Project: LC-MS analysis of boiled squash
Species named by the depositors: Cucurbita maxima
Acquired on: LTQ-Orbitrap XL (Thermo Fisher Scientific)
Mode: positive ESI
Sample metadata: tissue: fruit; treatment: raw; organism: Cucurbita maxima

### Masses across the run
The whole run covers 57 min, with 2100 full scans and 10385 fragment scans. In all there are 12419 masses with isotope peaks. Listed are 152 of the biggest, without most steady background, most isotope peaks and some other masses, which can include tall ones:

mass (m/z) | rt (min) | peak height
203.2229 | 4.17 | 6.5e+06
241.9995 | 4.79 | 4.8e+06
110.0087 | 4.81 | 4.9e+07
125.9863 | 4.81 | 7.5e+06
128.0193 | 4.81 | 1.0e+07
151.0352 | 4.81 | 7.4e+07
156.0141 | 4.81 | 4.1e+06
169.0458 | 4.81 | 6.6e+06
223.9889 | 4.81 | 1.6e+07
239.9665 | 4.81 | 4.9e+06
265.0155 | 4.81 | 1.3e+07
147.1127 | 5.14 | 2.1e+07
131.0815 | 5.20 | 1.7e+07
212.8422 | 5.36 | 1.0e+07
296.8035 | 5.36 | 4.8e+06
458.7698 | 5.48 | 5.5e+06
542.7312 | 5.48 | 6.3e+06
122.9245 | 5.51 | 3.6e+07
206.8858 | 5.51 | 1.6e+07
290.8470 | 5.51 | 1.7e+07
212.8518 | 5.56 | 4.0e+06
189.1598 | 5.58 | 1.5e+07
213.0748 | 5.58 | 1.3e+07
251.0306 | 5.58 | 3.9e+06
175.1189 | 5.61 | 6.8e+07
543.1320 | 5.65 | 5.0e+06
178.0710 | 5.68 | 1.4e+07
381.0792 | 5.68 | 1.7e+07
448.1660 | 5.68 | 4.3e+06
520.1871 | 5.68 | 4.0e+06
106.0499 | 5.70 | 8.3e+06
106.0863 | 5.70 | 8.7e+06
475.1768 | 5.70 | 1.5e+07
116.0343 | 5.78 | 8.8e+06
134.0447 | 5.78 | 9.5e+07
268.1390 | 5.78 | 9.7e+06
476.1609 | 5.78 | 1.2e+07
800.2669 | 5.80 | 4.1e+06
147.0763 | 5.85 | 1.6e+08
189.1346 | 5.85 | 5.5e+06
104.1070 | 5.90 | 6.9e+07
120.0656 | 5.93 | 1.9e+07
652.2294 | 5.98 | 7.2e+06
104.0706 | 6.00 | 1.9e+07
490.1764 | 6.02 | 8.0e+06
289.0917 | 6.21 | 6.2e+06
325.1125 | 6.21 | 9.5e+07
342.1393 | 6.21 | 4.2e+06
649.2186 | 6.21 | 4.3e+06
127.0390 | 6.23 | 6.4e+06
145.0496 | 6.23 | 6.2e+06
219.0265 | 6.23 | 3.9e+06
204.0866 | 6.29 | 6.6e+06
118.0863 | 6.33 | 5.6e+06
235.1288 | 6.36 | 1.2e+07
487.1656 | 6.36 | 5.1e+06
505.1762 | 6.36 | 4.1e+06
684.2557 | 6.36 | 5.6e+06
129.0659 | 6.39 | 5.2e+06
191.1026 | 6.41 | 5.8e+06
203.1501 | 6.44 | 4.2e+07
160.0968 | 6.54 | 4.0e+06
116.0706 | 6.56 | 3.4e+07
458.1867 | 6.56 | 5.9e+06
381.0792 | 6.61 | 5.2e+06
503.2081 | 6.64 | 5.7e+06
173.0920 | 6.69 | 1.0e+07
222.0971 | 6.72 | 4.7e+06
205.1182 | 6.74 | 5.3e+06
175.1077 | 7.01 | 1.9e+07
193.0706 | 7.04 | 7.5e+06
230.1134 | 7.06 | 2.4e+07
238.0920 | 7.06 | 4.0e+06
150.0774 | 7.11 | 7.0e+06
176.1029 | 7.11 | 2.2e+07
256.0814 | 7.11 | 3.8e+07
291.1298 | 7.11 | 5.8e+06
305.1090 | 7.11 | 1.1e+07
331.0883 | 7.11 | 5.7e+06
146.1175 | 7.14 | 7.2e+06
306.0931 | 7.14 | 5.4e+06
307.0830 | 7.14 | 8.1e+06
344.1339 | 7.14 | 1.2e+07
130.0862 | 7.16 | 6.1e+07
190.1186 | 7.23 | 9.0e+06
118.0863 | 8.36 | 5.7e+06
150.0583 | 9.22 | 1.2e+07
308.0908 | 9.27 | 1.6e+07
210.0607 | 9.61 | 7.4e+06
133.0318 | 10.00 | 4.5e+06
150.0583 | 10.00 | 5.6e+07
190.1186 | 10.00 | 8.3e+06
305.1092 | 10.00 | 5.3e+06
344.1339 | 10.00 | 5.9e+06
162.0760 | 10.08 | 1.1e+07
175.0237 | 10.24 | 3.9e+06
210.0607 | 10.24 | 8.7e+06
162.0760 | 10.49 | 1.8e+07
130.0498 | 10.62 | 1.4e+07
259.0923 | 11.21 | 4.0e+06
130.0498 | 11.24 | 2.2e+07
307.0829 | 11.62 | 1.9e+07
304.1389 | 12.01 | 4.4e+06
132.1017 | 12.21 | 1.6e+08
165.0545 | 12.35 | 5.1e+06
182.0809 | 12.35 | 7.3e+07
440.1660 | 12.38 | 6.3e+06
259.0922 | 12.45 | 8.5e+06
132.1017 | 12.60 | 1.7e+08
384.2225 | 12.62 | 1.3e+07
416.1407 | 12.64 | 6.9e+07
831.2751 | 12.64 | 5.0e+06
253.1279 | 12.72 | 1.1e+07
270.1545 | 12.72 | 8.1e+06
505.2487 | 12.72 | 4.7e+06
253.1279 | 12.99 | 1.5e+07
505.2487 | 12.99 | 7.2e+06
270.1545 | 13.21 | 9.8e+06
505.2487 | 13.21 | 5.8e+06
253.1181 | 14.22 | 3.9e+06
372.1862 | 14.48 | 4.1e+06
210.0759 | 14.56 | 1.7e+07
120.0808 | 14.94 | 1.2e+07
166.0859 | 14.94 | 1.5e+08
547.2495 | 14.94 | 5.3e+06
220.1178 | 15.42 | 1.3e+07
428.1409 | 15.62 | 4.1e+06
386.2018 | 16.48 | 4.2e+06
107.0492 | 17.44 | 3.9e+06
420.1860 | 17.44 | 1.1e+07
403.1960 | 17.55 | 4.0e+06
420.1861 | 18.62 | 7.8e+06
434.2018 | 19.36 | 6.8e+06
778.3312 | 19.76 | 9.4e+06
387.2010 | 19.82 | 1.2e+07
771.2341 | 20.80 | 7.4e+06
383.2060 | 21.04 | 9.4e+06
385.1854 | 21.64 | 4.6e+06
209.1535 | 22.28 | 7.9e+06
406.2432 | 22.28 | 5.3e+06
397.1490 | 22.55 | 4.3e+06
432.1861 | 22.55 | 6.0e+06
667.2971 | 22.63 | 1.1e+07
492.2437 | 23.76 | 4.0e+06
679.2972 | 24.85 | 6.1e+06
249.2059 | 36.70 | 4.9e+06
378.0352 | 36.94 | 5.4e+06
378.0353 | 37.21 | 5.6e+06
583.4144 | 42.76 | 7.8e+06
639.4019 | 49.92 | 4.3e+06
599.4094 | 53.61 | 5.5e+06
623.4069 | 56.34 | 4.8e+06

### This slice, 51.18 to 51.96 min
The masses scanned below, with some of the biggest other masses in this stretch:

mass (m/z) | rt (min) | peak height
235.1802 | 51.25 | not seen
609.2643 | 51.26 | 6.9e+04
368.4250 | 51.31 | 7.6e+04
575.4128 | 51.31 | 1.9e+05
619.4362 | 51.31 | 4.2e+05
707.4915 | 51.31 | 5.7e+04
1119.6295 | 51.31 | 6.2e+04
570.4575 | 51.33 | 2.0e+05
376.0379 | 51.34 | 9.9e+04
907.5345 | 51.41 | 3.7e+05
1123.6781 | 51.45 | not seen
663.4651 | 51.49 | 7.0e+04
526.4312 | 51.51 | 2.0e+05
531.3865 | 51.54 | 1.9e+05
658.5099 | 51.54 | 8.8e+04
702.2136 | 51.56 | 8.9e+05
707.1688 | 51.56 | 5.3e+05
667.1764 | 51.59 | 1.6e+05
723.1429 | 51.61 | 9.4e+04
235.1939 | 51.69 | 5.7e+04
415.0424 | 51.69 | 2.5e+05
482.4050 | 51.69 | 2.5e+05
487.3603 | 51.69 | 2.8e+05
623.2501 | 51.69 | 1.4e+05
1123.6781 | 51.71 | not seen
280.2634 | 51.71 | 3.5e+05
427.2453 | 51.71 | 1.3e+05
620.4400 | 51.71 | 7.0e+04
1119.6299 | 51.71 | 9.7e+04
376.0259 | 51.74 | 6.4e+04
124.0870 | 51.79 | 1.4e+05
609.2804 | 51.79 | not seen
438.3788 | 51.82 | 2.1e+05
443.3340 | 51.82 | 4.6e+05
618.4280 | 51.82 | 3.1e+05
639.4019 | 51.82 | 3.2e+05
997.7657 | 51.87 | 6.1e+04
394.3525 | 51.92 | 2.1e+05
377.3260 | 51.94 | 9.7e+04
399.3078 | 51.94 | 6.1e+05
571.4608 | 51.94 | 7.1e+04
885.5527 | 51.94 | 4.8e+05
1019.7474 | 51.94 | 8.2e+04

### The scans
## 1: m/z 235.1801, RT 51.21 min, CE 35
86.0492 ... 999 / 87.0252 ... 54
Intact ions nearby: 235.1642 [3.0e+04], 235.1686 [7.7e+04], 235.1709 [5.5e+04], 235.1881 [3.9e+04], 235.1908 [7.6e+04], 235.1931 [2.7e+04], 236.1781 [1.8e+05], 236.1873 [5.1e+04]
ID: Ion formula probably C14H23N2O+. Some main peaks are unassigned, so the spectrum may be mixed.

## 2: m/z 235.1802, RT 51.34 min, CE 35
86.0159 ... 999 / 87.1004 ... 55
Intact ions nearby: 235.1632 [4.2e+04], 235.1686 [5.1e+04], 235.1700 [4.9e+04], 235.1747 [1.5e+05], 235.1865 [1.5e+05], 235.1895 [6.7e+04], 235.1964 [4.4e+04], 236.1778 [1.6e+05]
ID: Ion formula probably C14H23N2O+.

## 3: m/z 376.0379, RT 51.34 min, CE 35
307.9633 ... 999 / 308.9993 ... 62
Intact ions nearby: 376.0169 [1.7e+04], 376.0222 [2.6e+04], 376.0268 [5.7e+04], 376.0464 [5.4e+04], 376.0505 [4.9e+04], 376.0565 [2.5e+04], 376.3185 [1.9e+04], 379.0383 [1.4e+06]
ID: Ion formula probably C15H17Cl3N3O2+. This scan alone may not settle the call. Some main peaks are unassigned, so the spectrum may be mixed.

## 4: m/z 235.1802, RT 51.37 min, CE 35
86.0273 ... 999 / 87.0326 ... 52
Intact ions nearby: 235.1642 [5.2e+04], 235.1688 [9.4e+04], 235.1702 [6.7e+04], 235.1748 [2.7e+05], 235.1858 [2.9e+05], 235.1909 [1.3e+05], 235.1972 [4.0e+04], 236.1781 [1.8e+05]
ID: Ion formula probably C14H23N2O+. Some main peaks are unassigned, so the spectrum may be mixed.

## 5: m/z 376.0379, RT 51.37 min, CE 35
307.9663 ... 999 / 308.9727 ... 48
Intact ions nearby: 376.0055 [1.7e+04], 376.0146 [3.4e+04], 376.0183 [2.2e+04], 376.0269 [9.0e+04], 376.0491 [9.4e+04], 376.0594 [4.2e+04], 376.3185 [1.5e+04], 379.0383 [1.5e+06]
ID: Tentatively Prochloraz, CCCN(CCOc1c(Cl)cc(Cl)cc1Cl)C(=O)n1ccnc1 (C15H16Cl3N3O2, [M+H]+). This scan alone may not settle the call.
Chance of each structure for C15H16Cl3N3O2 [M+H]+: Prochloraz, CCCN(CCOc1c(Cl)cc(Cl)cc1Cl)C(=O)n1ccnc1: 69%; none of these: 31%

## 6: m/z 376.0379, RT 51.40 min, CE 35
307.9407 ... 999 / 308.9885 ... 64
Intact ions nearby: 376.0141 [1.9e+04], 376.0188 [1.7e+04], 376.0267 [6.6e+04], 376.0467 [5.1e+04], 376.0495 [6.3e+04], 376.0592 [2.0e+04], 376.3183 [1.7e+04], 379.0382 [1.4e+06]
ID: Ion formula probably C15H17Cl3N3O2+. This scan alone may not settle the call. Some main peaks are unassigned, so the spectrum may be mixed.

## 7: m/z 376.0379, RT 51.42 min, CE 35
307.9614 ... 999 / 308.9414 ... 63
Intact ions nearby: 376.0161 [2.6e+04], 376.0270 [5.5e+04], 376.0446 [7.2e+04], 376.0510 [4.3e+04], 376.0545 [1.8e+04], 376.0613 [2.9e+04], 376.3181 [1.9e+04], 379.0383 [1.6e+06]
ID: Ion formula probably C15H17Cl3N3O2+. This scan alone may not settle the call. Some main peaks are unassigned, so the spectrum may be mixed.

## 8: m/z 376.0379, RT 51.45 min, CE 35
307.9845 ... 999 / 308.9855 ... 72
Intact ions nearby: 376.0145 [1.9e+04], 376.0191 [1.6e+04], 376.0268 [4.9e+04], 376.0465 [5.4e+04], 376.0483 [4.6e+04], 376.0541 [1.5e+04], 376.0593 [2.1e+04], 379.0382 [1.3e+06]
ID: Ion formula probably C15H17Cl3N3O2+. This scan alone may not settle the call. Some main peaks are unassigned, so the spectrum may be mixed.

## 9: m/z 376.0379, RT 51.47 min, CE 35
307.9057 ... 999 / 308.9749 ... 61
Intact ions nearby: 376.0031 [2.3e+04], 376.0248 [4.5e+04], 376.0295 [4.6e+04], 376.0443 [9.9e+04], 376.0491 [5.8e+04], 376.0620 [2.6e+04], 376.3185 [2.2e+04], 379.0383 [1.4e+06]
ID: Ion formula probably C15H17Cl3N3O2+. This scan alone may not settle the call. Some main peaks are unassigned, so the spectrum may be mixed.

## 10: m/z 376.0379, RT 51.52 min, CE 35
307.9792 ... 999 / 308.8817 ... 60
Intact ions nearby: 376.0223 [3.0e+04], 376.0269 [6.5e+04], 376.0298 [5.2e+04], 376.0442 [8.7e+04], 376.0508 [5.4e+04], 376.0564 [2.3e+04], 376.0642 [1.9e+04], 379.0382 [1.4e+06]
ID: Ion formula probably C15H17Cl3N3O2+. This scan alone may not settle the call.

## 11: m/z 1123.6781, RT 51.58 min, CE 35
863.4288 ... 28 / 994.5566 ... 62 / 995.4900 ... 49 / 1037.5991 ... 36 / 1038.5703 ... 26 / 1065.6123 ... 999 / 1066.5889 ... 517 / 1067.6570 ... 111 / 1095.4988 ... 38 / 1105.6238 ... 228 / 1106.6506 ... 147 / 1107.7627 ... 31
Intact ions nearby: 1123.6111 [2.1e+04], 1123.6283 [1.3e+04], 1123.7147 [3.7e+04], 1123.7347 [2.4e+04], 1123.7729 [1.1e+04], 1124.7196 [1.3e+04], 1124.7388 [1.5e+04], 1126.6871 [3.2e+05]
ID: [M+Na]+ of C60H92N8O11; a weak lead is Aureobasidin A, CCC(C)C1NC(=O)C2CCCN2C(=O)C(Cc2ccccc2)N(C)C(=O)C(Cc2ccccc2)NC(=O)C(C(C)C)N(C)C(=O)C(C(C)CC)OC(=O)C(C(C)(C)O)N(C)C(=O)C(CC(C)C)NC(=O)C(C(C)C)N(C)C1=O or something close to it. This scan alone may not settle the call.
Peak formulas, by exact mass: 1106.6506: C60H89N7NaO11+

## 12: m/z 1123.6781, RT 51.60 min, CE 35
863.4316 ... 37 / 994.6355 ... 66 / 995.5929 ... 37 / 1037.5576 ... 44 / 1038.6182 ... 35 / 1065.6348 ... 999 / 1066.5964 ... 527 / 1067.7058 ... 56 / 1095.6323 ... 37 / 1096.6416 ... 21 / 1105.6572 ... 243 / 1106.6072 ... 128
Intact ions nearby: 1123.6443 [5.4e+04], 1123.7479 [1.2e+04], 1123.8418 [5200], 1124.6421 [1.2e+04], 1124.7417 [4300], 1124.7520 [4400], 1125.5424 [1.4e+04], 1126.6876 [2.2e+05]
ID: [M+Na]+ of C60H92N8O11; a weak lead is Aureobasidin A, CCC(C)C1NC(=O)C2CCCN2C(=O)C(Cc2ccccc2)N(C)C(=O)C(Cc2ccccc2)NC(=O)C(C(C)C)N(C)C(=O)C(C(C)CC)OC(=O)C(C(C)(C)O)N(C)C(=O)C(CC(C)C)NC(=O)C(C(C)C)N(C)C1=O or something close to it.
Peak formulas, by exact mass: 1105.6572: C60H90N8NaO10+; 994.6355: C55H85N7NaO8+

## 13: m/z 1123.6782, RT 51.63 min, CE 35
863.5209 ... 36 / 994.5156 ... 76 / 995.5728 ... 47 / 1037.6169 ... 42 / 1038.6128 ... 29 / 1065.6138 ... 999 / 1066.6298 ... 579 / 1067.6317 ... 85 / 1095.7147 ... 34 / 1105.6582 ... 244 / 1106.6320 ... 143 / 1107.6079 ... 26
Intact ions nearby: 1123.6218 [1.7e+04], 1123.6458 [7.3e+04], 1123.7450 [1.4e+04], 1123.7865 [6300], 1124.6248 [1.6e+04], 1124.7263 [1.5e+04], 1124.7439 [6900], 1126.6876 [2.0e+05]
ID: [M+Na]+ of C60H92N8O11; a weak lead is Aureobasidin A, CCC(C)C1NC(=O)C2CCCN2C(=O)C(Cc2ccccc2)N(C)C(=O)C(Cc2ccccc2)NC(=O)C(C(C)C)N(C)C(=O)C(C(C)CC)OC(=O)C(C(C)(C)O)N(C)C(=O)C(CC(C)C)NC(=O)C(C(C)C)N(C)C1=O or something close to it. This scan alone may not settle the call.
Chance of each structure for C60H92N8O11 [M+Na]+: Aureobasidin A, CCC(C)C1NC(=O)C2CCCN2C(=O)C(Cc2ccccc2)N(C)C(=O)C(Cc2ccccc2)NC(=O)C(C(C)C)N(C)C(=O)C(C(C)CC)OC(=O)C(C(C)(C)O)N(C)C(=O)C(CC(C)C)NC(=O)C(C(C)C)N(C)C1=O: 14%; none of these: 86%
Peak formulas, by exact mass: 1105.6582: C60H90N8NaO10+

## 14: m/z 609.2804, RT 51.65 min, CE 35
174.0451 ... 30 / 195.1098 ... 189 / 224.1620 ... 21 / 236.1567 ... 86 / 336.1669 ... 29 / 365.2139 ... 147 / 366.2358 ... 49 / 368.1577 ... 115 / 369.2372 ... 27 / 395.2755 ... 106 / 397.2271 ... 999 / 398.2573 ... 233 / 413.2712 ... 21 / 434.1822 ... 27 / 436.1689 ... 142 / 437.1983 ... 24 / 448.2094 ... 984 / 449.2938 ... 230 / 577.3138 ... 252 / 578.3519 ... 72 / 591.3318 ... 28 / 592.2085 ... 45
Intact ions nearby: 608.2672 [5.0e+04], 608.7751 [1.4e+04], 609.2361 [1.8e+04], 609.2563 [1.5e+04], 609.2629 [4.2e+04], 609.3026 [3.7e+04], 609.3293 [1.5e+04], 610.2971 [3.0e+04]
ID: Likely formula C33H40N2O9 ([M+H]+, ion C33H41N2O9+). This scan alone may not settle the call.
Chance of each structure for C33H40N2O9 [M+H]+: Reserpine, COC(=O)C1C2CC3c4[nH]c5cc(OC)ccc5c4CCN3CC2CC(OC(=O)c2cc(OC)c(OC)c(OC)c2)C1OC: 23%; Methoserpidine, COC(=O)C1C2CC3c4[nH]c5ccc(OC)cc5c4CCN3CC2CC(OC(=O)c2cc(OC)c(OC)c(OC)c2)C1OC: 19%; COC(=O)C1=C(OC)C(OC(=O)c2cc(OC)c(OC)c(OC)c2)CC2CN3CCC4c5ccc(OC)cc5NC4C3CC12: 4%; none of these: 54%
Peak formulas, by exact mass: 448.2094: C27H30NO5+; 397.2271: C27H29N2O+

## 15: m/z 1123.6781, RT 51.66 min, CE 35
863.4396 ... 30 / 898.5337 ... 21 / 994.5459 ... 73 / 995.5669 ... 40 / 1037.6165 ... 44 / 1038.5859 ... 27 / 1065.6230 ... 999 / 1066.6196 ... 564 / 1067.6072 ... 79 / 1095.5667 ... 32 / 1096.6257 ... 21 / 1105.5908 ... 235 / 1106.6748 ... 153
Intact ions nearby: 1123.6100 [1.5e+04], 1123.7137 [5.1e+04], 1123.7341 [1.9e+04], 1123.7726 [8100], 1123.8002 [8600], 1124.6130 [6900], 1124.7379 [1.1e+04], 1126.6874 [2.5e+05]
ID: [M+Na]+ of C60H92N8O11; a weak lead is Aureobasidin A, CCC(C)C1NC(=O)C2CCCN2C(=O)C(Cc2ccccc2)N(C)C(=O)C(Cc2ccccc2)NC(=O)C(C(C)C)N(C)C(=O)C(C(C)CC)OC(=O)C(C(C)(C)O)N(C)C(=O)C(CC(C)C)NC(=O)C(C(C)C)N(C)C1=O or something close to it.
Chance of each structure for C60H92N8O11 [M+Na]+: Aureobasidin A, CCC(C)C1NC(=O)C2CCCN2C(=O)C(Cc2ccccc2)N(C)C(=O)C(Cc2ccccc2)NC(=O)C(C(C)C)N(C)C(=O)C(C(C)CC)OC(=O)C(C(C)(C)O)N(C)C(=O)C(CC(C)C)NC(=O)C(C(C)C)N(C)C1=O: 16%; none of these: 84%
Peak formulas, by exact mass: 1067.6072: C56H84N8NaO11+; 1066.6196: C57H85N7NaO11+; 1065.6230: C58H86N6NaO11+; 994.5459: C54H77N5NaO11+

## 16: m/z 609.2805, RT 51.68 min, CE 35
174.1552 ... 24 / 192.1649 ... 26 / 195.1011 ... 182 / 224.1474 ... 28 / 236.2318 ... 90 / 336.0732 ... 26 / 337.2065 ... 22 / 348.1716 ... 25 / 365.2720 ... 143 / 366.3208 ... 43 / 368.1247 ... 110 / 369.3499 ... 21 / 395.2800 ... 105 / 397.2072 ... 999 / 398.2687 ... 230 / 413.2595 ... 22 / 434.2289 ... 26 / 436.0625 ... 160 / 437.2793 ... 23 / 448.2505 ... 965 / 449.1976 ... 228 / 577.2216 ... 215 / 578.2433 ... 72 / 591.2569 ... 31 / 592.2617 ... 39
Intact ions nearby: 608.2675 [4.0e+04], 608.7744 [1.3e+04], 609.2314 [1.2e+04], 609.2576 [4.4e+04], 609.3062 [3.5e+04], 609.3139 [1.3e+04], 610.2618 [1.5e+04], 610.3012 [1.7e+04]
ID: Tentatively Reserpine, COC(=O)C1C2CC3c4[nH]c5cc(OC)ccc5c4CCN3CC2CC(OC(=O)c2cc(OC)c(OC)c(OC)c2)C1OC (C33H40N2O9, [M+H]+).
Chance of each structure for C33H40N2O9 [M+H]+: Reserpine, COC(=O)C1C2CC3c4[nH]c5cc(OC)ccc5c4CCN3CC2CC(OC(=O)c2cc(OC)c(OC)c(OC)c2)C1OC: 56%; Methoserpidine, COC(=O)C1C2CC3c4[nH]c5ccc(OC)cc5c4CCN3CC2CC(OC(=O)c2cc(OC)c(OC)c(OC)c2)C1OC: 7%; none of these: 37%
Peak formulas, by exact mass: 578.2433: C32H36NO9+; 449.1976: C27H29O6+; 398.2687: C25H36NO3+; 195.1011: C11H15O3+

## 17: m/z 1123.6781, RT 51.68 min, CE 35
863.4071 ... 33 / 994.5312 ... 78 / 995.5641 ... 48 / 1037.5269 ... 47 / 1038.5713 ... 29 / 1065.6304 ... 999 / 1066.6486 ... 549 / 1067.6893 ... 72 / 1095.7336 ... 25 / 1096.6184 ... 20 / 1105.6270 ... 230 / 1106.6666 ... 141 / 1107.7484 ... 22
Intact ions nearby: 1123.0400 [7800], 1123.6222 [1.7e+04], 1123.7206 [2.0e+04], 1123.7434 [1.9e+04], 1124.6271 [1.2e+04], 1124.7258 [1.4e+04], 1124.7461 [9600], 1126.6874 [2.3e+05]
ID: Likely formula C60H92N8O11 ([M+Na]+, ion C60H92N8NaO11+). This scan alone may not settle the call.
Chance of each structure for C60H92N8O11 [M+Na]+: Aureobasidin A, CCC(C)C1NC(=O)C2CCCN2C(=O)C(Cc2ccccc2)N(C)C(=O)C(Cc2ccccc2)NC(=O)C(C(C)C)N(C)C(=O)C(C(C)CC)OC(=O)C(C(C)(C)O)N(C)C(=O)C(CC(C)C)NC(=O)C(C(C)C)N(C)C1=O: 29%; none of these: 71%
Peak formulas, by exact mass: 994.5312: C52H73N7NaO11+

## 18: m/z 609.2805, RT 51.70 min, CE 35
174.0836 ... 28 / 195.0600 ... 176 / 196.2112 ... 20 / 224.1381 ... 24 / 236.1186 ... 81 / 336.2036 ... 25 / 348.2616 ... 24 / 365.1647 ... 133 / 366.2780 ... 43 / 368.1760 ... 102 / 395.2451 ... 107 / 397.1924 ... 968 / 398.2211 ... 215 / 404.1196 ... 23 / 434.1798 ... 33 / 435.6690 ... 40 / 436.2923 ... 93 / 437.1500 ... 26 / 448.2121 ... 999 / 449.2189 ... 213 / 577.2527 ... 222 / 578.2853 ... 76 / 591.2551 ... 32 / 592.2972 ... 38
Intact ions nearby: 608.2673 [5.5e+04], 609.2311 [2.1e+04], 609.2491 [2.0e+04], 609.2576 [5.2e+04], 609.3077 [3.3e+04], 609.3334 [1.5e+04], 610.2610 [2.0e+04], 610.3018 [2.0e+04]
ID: Likely formula C33H40N2O9 ([M+H]+, ion C33H41N2O9+). This scan alone may not settle the call.
Chance of each structure for C33H40N2O9 [M+H]+: Reserpine, COC(=O)C1C2CC3c4[nH]c5cc(OC)ccc5c4CCN3CC2CC(OC(=O)c2cc(OC)c(OC)c(OC)c2)C1OC: 23%; Methoserpidine, COC(=O)C1C2CC3c4[nH]c5ccc(OC)cc5c4CCN3CC2CC(OC(=O)c2cc(OC)c(OC)c(OC)c2)C1OC: 19%; COC(=O)C1=C(OC)C(OC(=O)c2cc(OC)c(OC)c(OC)c2)CC2CN3CCC4c5ccc(OC)cc5NC4C3CC12: 4%; none of these: 54%
Peak formulas, by exact mass: 577.2527: C32H37N2O8+; 448.2121: C27H30NO5+; 366.2780: C25H36NO+; 195.0600: C5H11N2O6+

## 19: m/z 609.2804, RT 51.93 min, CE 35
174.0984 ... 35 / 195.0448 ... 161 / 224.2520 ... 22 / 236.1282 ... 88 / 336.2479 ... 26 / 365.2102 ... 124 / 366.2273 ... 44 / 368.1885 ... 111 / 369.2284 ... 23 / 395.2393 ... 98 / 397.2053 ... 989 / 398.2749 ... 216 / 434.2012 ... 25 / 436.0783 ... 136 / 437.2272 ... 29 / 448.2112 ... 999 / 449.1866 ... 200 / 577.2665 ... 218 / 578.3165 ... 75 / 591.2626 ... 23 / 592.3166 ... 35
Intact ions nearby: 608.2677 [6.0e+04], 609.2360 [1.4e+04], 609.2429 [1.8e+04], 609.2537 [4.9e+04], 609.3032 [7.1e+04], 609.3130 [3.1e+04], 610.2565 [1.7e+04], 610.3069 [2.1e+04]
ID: Tentatively Reserpine, COC(=O)C1C2CC3c4[nH]c5cc(OC)ccc5c4CCN3CC2CC(OC(=O)c2cc(OC)c(OC)c(OC)c2)C1OC (C33H40N2O9, [M+H]+).
Chance of each structure for C33H40N2O9 [M+H]+: Reserpine, COC(=O)C1C2CC3c4[nH]c5cc(OC)ccc5c4CCN3CC2CC(OC(=O)c2cc(OC)c(OC)c(OC)c2)C1OC: 56%; Methoserpidine, COC(=O)C1C2CC3c4[nH]c5ccc(OC)cc5c4CCN3CC2CC(OC(=O)c2cc(OC)c(OC)c(OC)c2)C1OC: 24%; none of these: 20%
Peak formulas, by exact mass: 448.2112: C27H30NO5+; 366.2273: C20H32NO5+; 236.1282: C13H18NO3+; 195.0448: C13H7O2+

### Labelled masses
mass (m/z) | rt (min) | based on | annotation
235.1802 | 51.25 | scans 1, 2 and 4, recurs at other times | tentatively C14H23N2O+ (the spectrum may be mixed) (not in the survey scan, so doubtful) (perhaps background, or a peak's tail)
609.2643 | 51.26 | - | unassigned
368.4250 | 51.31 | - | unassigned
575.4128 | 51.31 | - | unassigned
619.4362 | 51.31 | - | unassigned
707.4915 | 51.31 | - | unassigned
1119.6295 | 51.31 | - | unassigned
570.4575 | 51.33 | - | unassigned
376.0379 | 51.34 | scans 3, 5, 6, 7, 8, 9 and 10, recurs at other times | tentatively Prochloraz, C15H16Cl3N3O2 [M+H]+ (perhaps background, or a peak's tail)
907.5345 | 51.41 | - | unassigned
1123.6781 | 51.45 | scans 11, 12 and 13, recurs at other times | tentatively Aureobasidin A or an isomer, C60H92N8O11 [M+Na]+ (not in the survey scan, so doubtful) (perhaps background, or a peak's tail)
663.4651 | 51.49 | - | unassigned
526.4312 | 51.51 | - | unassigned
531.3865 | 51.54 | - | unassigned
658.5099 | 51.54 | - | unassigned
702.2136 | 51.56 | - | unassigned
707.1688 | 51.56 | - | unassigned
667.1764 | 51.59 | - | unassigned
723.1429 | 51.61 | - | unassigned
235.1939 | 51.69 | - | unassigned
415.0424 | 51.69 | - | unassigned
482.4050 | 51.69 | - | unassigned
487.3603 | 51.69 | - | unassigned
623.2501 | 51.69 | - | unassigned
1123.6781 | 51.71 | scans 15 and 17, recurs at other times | tentatively Aureobasidin A or an isomer, C60H92N8O11 [M+Na]+ (not in the survey scan, so doubtful) (perhaps background, or a peak's tail)
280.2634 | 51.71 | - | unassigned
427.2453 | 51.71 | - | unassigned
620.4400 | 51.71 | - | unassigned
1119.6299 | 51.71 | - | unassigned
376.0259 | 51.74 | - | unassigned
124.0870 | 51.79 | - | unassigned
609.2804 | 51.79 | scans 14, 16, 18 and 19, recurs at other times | tentatively Reserpine, C33H40N2O9 [M+H]+, often an added standard (not in the survey scan, so doubtful) (perhaps background, or a peak's tail)
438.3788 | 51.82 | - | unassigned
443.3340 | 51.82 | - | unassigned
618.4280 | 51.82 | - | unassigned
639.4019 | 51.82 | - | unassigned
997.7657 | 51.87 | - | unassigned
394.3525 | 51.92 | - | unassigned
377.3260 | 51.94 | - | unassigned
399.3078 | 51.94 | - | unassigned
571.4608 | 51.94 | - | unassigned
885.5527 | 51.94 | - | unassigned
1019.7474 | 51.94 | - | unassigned